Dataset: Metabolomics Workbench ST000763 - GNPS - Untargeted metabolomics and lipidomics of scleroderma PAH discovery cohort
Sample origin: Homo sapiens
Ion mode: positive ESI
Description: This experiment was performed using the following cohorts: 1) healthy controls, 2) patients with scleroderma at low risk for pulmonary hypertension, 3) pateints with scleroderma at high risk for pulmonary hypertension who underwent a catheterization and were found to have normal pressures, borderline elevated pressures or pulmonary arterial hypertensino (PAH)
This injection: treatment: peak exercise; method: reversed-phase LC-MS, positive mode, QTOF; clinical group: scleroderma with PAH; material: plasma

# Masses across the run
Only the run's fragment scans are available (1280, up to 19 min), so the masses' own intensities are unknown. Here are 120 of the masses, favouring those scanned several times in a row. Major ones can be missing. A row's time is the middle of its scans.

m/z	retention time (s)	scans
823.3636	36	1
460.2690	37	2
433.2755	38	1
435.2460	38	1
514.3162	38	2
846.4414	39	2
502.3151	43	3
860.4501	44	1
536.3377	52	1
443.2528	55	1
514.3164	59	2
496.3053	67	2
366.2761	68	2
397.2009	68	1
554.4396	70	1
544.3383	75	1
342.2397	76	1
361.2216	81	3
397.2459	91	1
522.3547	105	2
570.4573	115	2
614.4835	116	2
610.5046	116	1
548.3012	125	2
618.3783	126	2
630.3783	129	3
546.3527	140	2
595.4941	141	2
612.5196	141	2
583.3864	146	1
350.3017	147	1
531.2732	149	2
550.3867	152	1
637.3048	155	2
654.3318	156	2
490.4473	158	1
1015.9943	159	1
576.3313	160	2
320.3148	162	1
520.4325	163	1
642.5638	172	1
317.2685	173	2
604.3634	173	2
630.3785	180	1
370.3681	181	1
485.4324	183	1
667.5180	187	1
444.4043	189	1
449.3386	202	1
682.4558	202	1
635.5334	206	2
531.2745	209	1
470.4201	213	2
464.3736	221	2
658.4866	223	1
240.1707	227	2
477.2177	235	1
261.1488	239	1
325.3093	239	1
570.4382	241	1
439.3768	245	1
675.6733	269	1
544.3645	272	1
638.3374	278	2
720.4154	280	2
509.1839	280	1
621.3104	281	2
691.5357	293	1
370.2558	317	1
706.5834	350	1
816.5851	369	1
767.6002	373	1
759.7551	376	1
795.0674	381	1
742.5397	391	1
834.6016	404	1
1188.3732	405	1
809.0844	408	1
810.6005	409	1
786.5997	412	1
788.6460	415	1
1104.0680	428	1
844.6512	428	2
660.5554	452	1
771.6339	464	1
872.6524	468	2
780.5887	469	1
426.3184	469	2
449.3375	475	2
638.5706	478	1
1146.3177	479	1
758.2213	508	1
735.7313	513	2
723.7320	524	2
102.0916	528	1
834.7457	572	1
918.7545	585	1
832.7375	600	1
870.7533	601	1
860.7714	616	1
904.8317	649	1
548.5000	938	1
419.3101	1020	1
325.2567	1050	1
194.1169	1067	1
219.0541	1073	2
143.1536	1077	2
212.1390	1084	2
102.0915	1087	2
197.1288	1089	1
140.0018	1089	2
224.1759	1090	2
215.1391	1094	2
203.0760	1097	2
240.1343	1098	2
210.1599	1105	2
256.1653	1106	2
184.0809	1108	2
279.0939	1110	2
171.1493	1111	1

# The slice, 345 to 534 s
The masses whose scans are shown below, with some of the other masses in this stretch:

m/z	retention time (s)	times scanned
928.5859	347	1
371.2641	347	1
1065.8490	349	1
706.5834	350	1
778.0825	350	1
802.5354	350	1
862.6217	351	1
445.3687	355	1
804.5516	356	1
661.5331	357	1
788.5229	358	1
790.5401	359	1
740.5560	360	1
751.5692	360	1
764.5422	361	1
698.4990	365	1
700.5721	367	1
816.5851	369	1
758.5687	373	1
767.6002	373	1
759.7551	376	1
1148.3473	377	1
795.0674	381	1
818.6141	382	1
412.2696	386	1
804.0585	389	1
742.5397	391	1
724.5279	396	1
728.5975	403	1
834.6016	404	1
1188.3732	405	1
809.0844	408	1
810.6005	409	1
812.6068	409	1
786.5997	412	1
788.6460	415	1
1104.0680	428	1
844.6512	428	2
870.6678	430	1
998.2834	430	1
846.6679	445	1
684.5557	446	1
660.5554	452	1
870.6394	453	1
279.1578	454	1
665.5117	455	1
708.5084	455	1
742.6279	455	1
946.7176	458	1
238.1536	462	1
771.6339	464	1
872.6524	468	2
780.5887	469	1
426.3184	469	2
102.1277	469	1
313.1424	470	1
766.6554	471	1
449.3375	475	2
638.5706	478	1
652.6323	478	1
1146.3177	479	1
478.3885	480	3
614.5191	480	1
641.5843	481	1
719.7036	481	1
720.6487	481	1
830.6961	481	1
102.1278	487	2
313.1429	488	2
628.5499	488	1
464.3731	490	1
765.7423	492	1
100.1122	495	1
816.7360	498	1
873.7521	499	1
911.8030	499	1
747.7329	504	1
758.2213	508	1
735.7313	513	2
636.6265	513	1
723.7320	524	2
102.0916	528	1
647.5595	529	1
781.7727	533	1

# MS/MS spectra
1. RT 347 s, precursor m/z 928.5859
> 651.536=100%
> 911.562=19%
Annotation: A weak lead: PI 40:6, C49H83O13P, [M+NH4]+. Confidence 0.58.
Annotated peaks: 911.562 C49H84O13P+

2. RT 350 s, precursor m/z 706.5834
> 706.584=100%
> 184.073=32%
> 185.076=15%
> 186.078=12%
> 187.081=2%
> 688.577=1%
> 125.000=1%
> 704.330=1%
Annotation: Candidate ion formulas, none certain: C38H81N3O6P+ 0.08. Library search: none.

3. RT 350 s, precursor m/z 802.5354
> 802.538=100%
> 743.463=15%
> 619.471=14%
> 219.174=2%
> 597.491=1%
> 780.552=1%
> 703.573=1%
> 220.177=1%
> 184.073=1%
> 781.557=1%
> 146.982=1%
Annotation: Probably PC 36:5, C44H78NO8P, as [M+Na]+. Confidence 0.85.
Annotated peaks: 219.174 C15H23O+ | 743.463 C41H69NaO8P+ | 802.538 precursor

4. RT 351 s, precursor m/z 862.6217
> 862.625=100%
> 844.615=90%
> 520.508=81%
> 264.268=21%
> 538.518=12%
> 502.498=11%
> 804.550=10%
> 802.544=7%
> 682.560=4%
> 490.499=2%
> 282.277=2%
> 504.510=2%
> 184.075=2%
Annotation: A weak lead: Hex2Cer 34:1;O2, C46H87NO13, [M+H]+. Confidence 0.67.
Annotated peaks: 264.268 C18H34N+ | 502.498 C34H64NO+ | 520.508 C34H66NO2+ | 538.518 C34H68NO3+ | 682.560 C40H76NO7+ | 804.550 C42H78NO13+ | 844.615 C46H86NO12+ | 862.625 precursor

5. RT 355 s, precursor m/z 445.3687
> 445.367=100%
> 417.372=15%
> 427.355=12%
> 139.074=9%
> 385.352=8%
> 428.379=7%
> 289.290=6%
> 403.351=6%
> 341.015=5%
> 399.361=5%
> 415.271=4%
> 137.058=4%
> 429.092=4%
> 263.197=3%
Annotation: Composition C29H49O3+; not identified further. This scan alone may not settle the call.

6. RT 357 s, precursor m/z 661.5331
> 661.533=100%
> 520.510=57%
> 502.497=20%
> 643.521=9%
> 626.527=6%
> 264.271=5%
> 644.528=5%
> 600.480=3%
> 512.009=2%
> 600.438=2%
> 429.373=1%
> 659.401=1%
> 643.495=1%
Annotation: Probably PE-Cer 34:1;O2, C36H73N2O6P, as [M+H]+. Confidence 0.72.
Annotated peaks: 502.497 C34H64NO+ | 520.510 C34H66NO2+ | 643.521 C36H72N2O5P+ | 661.533 precursor

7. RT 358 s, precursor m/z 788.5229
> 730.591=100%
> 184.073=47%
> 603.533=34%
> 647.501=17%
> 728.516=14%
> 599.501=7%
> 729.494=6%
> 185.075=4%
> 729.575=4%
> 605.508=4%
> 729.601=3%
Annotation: Tentative composition C45H75NO8P+. This scan alone may not settle the call.

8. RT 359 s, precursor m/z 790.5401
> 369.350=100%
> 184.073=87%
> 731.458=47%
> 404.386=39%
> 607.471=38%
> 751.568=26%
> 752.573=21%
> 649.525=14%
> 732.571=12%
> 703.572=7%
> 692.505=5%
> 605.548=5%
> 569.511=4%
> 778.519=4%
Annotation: Tentative composition C43H78NNaO8P+. Confidence 0.77. Class: Glycerophospholipids.
Annotated peaks: 731.458 C40H69NaO8P+

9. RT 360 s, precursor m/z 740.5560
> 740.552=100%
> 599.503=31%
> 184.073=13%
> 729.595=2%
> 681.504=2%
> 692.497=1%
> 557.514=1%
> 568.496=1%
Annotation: Candidate ion formulas, none certain: C40H80NNaO7P+ 0.09. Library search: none.

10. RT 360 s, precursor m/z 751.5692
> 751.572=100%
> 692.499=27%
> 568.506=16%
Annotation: [M+Na]+ of SM 36:2;O2, C41H81N2O6P. Confidence 0.96.
Annotated peaks: 692.499 C38H72NNaO6P+ | 751.572 precursor

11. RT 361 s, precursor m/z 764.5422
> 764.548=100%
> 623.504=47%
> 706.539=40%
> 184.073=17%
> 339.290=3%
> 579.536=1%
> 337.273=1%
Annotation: Probably PS 34:0, C40H78NO10P, as [M+H]+. Confidence 0.79.
Annotated peaks: 184.073 C5H15NO4P+ | 339.290 C21H39O3+ | 706.539 C38H77NO8P+ | 764.548 precursor

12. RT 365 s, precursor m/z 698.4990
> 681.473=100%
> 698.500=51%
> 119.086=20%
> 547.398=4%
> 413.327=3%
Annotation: Tentative composition C42H68NO7+. Confidence 0.58.
Possible structures for C42H64O7 [M+NH4]+ (probability): CCCCCCCCCCCCCCCCCC(=O)OCC(O)C1OC(c2ccc(C)c(C)c2)OC2COC(c3ccc(C)c(C)c3)OC21: 0.14 | other: 0.86
Annotated peaks: 119.086 C9H11+ | 547.398 C33H55O6+ | 681.473 C42H65O7+ | 698.500 precursor

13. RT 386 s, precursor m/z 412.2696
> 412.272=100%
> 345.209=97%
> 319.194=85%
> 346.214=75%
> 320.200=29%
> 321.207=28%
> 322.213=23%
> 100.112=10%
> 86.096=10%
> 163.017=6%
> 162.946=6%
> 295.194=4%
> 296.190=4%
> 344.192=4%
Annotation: Precursor loses C3H9NO2 to 321.207. Small ions: 100.112 C6H14N+, 86.096 C5H12N+. No confident formula. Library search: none.

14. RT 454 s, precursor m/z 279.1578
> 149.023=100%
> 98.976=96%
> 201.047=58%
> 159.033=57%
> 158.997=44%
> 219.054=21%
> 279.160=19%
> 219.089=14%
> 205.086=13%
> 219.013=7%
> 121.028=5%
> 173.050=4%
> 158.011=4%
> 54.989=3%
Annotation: Likely calcium adduct ion: CaC10H27N2O4+. Confidence 0.73.

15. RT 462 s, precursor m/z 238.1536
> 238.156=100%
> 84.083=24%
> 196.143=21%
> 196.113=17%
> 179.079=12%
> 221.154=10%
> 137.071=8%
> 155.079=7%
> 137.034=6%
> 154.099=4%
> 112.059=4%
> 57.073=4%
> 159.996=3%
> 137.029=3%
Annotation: Tentative composition C12H20N3O2+. This scan alone may not settle the call.

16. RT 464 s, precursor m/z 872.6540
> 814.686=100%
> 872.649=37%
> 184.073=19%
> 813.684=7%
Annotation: Tentative composition C50H92NNaO7P+. Some main peaks are unassigned, so the spectrum may be mixed.

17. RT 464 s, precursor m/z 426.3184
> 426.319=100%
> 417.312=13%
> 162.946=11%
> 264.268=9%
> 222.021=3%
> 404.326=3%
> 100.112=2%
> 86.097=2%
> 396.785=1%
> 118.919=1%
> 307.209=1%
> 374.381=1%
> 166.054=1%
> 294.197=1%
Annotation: Small ions: 100.112 C6H14N+, 86.097 C5H12N+. No confident formula. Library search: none.

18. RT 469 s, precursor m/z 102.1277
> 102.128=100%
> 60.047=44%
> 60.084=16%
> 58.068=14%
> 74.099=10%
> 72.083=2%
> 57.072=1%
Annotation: Tentative composition C6H16N+.

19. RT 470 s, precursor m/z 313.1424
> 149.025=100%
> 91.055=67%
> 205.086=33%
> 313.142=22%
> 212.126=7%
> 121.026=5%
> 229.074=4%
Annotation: Composition C19H21O4+; not identified further. This scan alone may not settle the call.

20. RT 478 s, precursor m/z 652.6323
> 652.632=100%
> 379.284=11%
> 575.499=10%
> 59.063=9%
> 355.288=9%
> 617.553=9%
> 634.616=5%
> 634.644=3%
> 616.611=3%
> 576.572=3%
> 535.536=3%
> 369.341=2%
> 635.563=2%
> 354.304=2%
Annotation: Precursor loses 2 H2O to 616.611. No confident formula. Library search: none.

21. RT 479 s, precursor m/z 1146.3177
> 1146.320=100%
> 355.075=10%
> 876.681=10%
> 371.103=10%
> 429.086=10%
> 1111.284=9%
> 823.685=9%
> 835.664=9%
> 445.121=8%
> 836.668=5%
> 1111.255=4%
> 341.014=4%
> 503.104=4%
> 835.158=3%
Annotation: Reads as siloxane background ion. This scan alone may not settle the call. Confidence 0.93.

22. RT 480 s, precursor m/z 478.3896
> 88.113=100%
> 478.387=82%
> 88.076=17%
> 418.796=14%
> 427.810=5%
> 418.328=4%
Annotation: Tentative composition C29H52NO4+. Confidence 0.71. Class: Steroids and steroid derivatives.
Annotated peaks: 88.076 C4H10NO+ | 88.113 C5H14N+ | 478.387 precursor

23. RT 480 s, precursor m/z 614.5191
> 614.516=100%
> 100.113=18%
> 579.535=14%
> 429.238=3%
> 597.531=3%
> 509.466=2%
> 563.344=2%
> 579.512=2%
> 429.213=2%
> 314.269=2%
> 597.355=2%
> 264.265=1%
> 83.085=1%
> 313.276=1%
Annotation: Small ions: 100.113 C6H14N+, 83.085 C6H11+. No confident formula. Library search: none.

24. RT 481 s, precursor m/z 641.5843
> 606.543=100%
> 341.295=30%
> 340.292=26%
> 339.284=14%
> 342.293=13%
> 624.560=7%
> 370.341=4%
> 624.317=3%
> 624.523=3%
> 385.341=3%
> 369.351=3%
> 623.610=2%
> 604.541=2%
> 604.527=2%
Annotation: Candidate ion formulas, none certain: C38H77N2O5+ 0.56. Under C38H77N2O5+: assigned ions: 624.560 C38H74NO5+, 606.543 C38H72NO4+, 341.295 C23H37N2+. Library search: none.

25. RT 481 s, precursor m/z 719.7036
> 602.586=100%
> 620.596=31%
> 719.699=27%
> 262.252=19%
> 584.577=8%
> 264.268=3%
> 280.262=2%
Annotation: Candidate ion formulas, none certain: C46H91N2O3+ 0.31. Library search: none.

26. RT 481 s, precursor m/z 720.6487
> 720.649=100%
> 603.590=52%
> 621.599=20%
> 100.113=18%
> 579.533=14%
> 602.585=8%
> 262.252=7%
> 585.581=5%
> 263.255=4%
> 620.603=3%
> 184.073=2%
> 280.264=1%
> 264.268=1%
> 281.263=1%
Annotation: Tentative composition C45H86NO5+. Confidence 0.78.
Possible structures for C45H85NO5 [M+H]+ (probability): CCCCCCCCC=CCCCCCCCC(=O)OCC(COCCN(CC)CC)OC(=O)CCCCCCCC=CCCCCCCCC: 0.25 | other: 0.75
Annotated peaks: 100.113 C6H14N+ | 262.252 C18H32N+ | 579.533 C37H71O4+ | 585.581 C37H77O4+ | 602.585 C40H76NO2+ | 603.590 C44H75+ | 621.599 C44H77O+ | 720.649 precursor

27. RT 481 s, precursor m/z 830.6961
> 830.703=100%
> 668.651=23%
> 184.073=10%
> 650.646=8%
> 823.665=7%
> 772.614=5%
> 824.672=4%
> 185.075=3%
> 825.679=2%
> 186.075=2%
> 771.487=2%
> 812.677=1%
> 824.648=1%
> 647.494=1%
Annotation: A weak lead: PC O-40:1, C48H96NO7P, [M+H]+. Confidence 0.59.
Annotated peaks: 184.073 C5H15NO4P+ | 650.646 C42H84NO3+ | 830.703 precursor

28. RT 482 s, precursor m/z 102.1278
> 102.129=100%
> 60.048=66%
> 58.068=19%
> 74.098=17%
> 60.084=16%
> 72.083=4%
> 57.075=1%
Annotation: Tentative composition C6H16N+. Some main peaks are unassigned, so the spectrum may be mixed.

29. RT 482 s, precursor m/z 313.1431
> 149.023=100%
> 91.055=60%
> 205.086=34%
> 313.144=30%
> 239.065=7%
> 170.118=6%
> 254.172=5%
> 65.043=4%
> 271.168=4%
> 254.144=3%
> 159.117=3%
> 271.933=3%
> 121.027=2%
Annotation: Likely Benzyl butyl phthalate, CCCCOC(=O)c1ccccc1C(=O)OCc1ccccc1 or a close isomer (C19H20O4, [M+H]+). Confidence 0.80. Class: Benzene and substituted derivatives. This scan alone may not settle the call.
Annotated peaks: 149.023 C8H5O3+ | 205.086 C12H13O3+ | 313.144 precursor

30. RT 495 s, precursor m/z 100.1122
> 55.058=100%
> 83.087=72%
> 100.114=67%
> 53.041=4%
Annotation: Composition C6H14N+; not identified further.

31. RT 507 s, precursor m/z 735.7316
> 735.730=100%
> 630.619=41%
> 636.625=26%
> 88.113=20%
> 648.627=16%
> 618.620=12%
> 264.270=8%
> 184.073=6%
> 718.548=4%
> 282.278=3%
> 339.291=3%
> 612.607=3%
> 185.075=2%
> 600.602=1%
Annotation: Small ions: 88.113 C5H14N+. Candidate ion formulas, none certain: C47H95N2O3+ 0.19. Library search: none.

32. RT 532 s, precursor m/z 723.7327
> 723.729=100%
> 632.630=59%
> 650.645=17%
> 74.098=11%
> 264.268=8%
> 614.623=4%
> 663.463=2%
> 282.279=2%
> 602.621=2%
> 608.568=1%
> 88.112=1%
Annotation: Candidate ion formulas, none certain: C46H95N2O3+ 0.14. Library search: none.

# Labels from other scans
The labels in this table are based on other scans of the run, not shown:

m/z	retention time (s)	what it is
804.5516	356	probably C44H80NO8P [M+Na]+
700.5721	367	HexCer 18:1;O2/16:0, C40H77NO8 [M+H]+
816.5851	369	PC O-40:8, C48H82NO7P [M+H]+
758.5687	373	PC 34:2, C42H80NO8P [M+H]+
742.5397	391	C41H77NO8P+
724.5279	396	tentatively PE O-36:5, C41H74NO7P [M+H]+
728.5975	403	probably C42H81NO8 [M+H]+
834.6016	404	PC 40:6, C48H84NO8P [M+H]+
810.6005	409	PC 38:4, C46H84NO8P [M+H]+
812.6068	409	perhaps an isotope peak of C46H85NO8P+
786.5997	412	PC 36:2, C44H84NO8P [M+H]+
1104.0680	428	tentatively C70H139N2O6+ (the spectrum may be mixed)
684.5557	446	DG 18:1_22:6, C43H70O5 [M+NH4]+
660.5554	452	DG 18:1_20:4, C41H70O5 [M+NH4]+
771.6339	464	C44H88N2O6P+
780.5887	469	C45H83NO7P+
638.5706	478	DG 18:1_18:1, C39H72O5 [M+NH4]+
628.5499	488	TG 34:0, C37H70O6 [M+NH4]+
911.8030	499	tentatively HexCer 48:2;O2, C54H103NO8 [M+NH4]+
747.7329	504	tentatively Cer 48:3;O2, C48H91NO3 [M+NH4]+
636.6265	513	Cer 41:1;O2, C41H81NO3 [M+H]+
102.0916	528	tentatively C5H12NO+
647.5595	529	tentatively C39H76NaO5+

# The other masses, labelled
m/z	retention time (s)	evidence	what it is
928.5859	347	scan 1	tentatively PI 40:6, C49H83O13P [M+NH4]+
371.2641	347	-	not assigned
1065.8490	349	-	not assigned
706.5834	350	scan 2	not assigned
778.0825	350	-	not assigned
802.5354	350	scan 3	likely PC 36:5, C44H78NO8P [M+Na]+
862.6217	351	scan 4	tentatively Hex2Cer 34:1;O2, C46H87NO13 [M+H]+
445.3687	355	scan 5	probably C29H49O3+
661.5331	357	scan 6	likely PE-Cer 34:1;O2, C36H73N2O6P [M+H]+
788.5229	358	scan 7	tentatively C45H75NO8P+
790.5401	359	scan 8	tentatively C43H78NNaO8P+
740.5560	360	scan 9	not assigned
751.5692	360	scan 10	SM 36:2;O2, C41H81N2O6P [M+Na]+
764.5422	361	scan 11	likely PS 34:0, C40H78NO10P [M+H]+
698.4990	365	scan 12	tentatively C42H68NO7+
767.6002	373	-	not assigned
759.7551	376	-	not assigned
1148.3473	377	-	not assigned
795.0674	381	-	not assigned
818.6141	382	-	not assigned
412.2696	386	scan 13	not assigned
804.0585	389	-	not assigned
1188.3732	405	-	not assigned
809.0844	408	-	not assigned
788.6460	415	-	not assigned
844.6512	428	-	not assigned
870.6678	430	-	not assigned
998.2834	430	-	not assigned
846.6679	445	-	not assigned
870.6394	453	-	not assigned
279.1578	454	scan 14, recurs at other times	probably a calcium adduct ion (perhaps background, or a peak's tail)
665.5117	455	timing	probably [M+Na]+ of the molecule that gives 660.5554 (DG 18:1_20:4)
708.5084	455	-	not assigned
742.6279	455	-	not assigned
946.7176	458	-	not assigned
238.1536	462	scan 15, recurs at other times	tentatively C12H20N3O2+ (perhaps background, or a peak's tail)
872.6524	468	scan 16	tentatively C50H92NNaO7P+ (the spectrum may be mixed)
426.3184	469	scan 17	not assigned
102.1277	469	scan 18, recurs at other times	tentatively C6H16N+ (perhaps background, or a peak's tail)
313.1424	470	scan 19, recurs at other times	probably C19H21O4+ (perhaps background, or a peak's tail)
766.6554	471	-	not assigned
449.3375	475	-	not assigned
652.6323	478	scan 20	not assigned
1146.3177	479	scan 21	probably a siloxane background ion
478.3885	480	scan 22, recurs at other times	tentatively C29H52NO4+ (perhaps background, or a peak's tail)
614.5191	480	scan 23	not assigned
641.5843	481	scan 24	not assigned
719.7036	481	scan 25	not assigned
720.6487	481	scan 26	tentatively C45H86NO5+
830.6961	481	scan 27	tentatively PC O-40:1, C48H96NO7P [M+H]+
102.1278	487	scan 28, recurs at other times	tentatively C6H16N+ (the spectrum may be mixed) (perhaps background, or a peak's tail)
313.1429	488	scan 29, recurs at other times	likely Benzyl butyl phthalate or an isomer, C19H20O4 [M+H]+, usually a lab contaminant (perhaps background, or a peak's tail)
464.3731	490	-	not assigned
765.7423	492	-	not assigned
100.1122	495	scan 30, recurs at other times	probably C6H14N+ (perhaps background, or a peak's tail)
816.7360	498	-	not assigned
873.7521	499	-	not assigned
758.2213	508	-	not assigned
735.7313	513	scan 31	not assigned
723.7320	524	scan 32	not assigned
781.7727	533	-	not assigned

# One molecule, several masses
- At 452 s, 2 masses probably come from one molecule, DG 18:1_20:4 (C41H70O5): 660.5554 [M+NH4]+ and 665.5117 [M+Na]+.